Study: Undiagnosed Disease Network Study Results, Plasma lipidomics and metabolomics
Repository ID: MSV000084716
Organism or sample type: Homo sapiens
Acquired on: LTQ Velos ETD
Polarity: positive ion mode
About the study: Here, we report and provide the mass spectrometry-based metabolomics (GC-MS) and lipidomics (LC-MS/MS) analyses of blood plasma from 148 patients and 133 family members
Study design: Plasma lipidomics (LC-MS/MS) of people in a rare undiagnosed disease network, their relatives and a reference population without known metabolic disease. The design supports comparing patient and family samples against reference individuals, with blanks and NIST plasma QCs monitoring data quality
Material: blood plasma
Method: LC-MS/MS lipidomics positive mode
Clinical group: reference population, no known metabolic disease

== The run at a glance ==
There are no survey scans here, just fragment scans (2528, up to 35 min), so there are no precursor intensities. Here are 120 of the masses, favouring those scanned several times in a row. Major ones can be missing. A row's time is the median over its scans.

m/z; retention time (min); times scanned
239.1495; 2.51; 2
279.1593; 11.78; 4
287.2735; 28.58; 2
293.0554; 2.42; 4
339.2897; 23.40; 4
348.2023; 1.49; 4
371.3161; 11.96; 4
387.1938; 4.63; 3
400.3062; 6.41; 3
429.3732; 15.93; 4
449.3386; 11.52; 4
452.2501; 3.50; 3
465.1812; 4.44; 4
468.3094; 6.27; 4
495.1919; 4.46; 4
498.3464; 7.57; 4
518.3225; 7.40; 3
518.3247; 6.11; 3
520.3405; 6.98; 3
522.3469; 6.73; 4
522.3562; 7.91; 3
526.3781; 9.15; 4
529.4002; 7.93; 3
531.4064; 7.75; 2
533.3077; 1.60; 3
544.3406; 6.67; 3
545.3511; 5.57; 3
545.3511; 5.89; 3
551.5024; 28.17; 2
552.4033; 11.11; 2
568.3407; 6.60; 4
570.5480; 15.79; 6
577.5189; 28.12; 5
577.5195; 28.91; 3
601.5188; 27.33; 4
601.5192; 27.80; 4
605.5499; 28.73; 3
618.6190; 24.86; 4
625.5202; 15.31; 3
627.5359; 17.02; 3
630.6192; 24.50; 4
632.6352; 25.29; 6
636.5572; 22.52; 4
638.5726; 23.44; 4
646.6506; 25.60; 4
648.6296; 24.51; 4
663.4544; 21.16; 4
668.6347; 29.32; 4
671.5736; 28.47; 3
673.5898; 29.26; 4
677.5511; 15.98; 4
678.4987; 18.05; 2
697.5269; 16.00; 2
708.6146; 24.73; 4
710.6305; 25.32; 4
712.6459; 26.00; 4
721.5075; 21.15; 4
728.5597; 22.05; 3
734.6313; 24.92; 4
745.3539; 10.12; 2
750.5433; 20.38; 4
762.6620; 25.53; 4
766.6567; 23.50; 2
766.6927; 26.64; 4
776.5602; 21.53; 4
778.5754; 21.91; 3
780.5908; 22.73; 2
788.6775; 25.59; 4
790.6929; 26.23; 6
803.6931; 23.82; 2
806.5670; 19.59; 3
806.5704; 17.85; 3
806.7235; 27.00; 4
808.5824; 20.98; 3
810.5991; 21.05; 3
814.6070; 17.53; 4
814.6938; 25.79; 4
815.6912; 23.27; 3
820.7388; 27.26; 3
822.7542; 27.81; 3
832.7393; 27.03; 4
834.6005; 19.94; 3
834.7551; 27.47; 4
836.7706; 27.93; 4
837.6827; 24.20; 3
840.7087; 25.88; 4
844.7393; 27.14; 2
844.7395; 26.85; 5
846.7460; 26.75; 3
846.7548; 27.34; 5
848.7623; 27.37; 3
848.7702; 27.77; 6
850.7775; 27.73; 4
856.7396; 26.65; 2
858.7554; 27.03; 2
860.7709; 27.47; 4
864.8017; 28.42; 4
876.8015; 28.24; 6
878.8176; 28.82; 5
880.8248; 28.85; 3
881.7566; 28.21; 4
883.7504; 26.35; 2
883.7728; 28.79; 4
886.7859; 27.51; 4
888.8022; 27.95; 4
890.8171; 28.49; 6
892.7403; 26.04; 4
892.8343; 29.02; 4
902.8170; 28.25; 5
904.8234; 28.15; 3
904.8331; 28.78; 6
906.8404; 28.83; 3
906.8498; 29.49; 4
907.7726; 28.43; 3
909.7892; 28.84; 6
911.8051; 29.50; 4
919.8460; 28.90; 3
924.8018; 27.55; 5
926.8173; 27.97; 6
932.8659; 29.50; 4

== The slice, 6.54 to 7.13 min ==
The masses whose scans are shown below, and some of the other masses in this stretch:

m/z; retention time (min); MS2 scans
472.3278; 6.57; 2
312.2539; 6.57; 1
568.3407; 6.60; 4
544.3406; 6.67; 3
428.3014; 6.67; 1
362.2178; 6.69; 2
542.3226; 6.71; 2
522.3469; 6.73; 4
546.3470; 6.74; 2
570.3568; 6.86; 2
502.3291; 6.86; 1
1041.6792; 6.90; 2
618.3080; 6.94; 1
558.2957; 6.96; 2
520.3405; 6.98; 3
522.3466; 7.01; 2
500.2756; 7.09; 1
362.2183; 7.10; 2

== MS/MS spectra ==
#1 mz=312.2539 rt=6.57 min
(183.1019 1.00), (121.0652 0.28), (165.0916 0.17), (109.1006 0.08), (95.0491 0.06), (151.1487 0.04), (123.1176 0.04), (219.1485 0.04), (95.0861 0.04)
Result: Likely NP-40, CC(C)(C)CC(C)(C)c1ccc(OCCOCCO)cc1 (C18H30O3, [M+NH4]+).
Peak formulas, by exact mass:
  183.1019 = C10H15O3+
  165.0916 = C10H13O2+
  151.1487 = C11H19+
  123.1176 = C9H15+
  121.0652 = C8H9O+
  109.1006 = C8H13+
  95.0861 = C7H11+
  95.0491 = C6H7O+
Structure candidates for C18H30O3 [M+NH4]+, most likely first:
  NP-40, CC(C)(C)CC(C)(C)c1ccc(OCCOCCO)cc1, p=75%
  something else, p=25%

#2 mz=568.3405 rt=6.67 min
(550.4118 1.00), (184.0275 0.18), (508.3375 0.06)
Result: Ion formula C30H51NO7P+; adduct and structure open. A better scan would help confirm this. Some main peaks are unassigned, so the spectrum may be mixed.

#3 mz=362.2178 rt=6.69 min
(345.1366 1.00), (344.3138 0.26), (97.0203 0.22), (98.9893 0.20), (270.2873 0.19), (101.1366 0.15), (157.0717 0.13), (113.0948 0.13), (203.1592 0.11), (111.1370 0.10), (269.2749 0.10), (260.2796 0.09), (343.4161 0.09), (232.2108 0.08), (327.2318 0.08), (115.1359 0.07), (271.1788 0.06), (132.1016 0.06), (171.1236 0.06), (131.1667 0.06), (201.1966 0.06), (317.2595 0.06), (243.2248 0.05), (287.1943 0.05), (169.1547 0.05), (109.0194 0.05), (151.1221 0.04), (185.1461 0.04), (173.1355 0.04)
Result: Ion formula C17H32NO7+; adduct and structure open. A better scan would help confirm this. Some main peaks are unassigned, so the spectrum may be mixed.

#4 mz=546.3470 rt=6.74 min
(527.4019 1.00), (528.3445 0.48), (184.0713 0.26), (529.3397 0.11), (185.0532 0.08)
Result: Ion formula probably C28H51NO7P+. The selected precursor is its M+2 isotope peak.

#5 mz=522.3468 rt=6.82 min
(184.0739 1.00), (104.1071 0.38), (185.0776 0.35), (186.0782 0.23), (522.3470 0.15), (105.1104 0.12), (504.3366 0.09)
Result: Likely the lipid LPC 18:2 (C26H50NO7P, [M+H]+). The selected precursor is its M+2 isotope peak.

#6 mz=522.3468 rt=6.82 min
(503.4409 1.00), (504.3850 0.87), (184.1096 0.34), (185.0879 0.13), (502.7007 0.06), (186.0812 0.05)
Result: Ion formula C26H51NO7P+; adduct and structure open. The selected precursor is its M+2 isotope peak.

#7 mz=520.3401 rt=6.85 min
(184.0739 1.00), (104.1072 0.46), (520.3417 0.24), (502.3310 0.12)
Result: lysophosphatidylcholine; LPC 18:2; C26H50NO7P; [M+H]+.
Peak formulas, by exact mass:
  520.3417 = C26H51NO7P+ (precursor)
  502.3310 = C26H49NO6P+
  184.0739 = C5H15NO4P+
  104.1072 = C5H14NO+

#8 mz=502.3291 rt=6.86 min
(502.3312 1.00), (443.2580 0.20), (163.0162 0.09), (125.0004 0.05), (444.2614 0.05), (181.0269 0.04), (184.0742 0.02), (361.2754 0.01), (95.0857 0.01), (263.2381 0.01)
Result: Likely the lipid LPC O-18:4 (C26H48NO6P, [M+H]+).
Peak formulas, by exact mass:
  502.3312 = C26H49NO6P+ (precursor)
  443.2580 = C23H40O6P+
  361.2754 = C23H37O3+
  263.2381 = C18H31O+
  184.0742 = C5H15NO4P+
  181.0269 = C5H10O5P+
  163.0162 = C5H8O4P+
  125.0004 = C2H6O4P+
  95.0857 = C7H11+

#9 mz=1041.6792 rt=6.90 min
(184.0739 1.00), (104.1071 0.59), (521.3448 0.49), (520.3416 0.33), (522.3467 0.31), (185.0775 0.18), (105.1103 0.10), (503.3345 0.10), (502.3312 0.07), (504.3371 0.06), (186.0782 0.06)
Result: Ion formula probably C52H101N2O14P2+. The selected precursor is its M+2 isotope peak.

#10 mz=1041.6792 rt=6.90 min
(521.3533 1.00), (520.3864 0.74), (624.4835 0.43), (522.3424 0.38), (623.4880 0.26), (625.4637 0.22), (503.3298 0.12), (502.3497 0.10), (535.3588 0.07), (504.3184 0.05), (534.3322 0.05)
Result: Ion formula probably C52H101N2O14P2+. The selected precursor is its M+2 isotope peak.

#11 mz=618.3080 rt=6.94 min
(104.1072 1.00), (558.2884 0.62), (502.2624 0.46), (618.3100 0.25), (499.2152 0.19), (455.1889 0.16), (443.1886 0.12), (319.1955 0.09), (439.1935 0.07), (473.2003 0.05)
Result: Mass differences fit C2H4O2 to 558.2884. By mass alone: 104.1072 C5H14NO+. Often a marker: 104.1072 (choline); isomers are possible.

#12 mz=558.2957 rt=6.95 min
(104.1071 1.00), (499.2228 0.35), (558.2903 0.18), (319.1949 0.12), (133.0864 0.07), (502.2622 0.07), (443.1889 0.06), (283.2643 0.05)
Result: Comes out with scan 7, and together they fit one molecule, C26H50NO7P, as [M+H]+ there and [M+K]+ here. Likely the lipid LPC 18:2 (C26H50NO7P, [M+K]+). Another ion of the same compound would help confirm this.
Peak formulas, by exact mass:
  558.2903 = C26H50KNO7P+ (precursor)
  499.2228 = C23H41KO7P+
  283.2643 = C18H35O2+
  104.1071 = C5H14NO+

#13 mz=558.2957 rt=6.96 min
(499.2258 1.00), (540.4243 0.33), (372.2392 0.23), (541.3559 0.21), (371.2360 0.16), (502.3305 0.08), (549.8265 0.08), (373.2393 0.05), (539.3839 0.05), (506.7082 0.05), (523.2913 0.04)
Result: Comes out with scan 7, and together they fit one molecule, C26H50NO7P, as [M+H]+ there and [M+K]+ here. The ion is then C26H50KNO7P+.

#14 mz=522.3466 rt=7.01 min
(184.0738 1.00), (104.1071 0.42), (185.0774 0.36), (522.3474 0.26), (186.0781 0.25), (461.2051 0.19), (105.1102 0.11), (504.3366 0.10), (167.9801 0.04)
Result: Mass differences fit H2O to 504.3366. By mass alone: 104.1071 C5H14NO+. Often a marker: 104.1071 (choline); isomers are possible.

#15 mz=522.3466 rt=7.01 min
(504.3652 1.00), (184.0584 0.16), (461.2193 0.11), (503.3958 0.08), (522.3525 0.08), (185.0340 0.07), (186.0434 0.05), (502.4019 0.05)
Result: Ion formula probably C26H51NO7P+. The selected precursor is its M+2 isotope peak.

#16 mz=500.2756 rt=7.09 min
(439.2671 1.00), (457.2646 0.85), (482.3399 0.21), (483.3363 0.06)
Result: Ion formula C23H44NNaO7P+; adduct and structure open. A better scan would help confirm this.

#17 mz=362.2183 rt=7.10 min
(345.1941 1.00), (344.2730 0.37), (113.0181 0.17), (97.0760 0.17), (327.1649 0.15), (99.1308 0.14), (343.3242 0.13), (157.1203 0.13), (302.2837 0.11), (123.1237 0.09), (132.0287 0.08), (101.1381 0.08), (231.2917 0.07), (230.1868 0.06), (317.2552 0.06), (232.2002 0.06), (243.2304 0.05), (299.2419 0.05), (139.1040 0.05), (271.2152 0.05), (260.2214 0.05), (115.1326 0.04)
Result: Ion formula C17H32NO7+; adduct and structure open. A better scan would help confirm this.

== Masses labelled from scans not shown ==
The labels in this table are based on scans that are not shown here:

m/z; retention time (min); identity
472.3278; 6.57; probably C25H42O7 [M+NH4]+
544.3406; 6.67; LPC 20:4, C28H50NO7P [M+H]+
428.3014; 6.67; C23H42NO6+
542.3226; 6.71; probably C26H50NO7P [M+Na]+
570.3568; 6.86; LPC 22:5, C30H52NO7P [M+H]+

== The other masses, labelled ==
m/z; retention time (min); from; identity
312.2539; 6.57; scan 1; likely NP-40, C18H30O3 [M+NH4]+, usually a lab contaminant
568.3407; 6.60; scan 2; probably C30H51NO7P+ (the spectrum may be mixed)
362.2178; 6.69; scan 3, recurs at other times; probably C17H32NO7+ (the spectrum may be mixed) (perhaps background, or a peak's tail)
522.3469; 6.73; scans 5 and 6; perhaps an isotope peak of C26H51NO7P+
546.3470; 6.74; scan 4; perhaps an isotope peak of C28H51NO7P+
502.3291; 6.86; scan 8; likely LPC O-18:4, C26H48NO6P [M+H]+
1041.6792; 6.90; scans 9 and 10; perhaps an isotope peak of C52H101N2O14P2+
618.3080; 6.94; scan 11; unknown
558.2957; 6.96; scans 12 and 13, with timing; probably [M+K]+ of the molecule that gives 520.3405 (LPC 18:2)
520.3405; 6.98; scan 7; LPC 18:2, C26H50NO7P [M+H]+
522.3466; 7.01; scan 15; perhaps an isotope peak of C26H51NO7P+
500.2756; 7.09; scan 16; probably C23H44NNaO7P+
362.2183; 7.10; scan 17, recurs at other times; probably C17H32NO7+ (perhaps background, or a peak's tail)

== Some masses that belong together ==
- At 6.98 min, 2 masses probably come from one molecule, LPC 18:2 (C26H50NO7P): 520.3405 [M+H]+ and 558.2957 [M+K]+.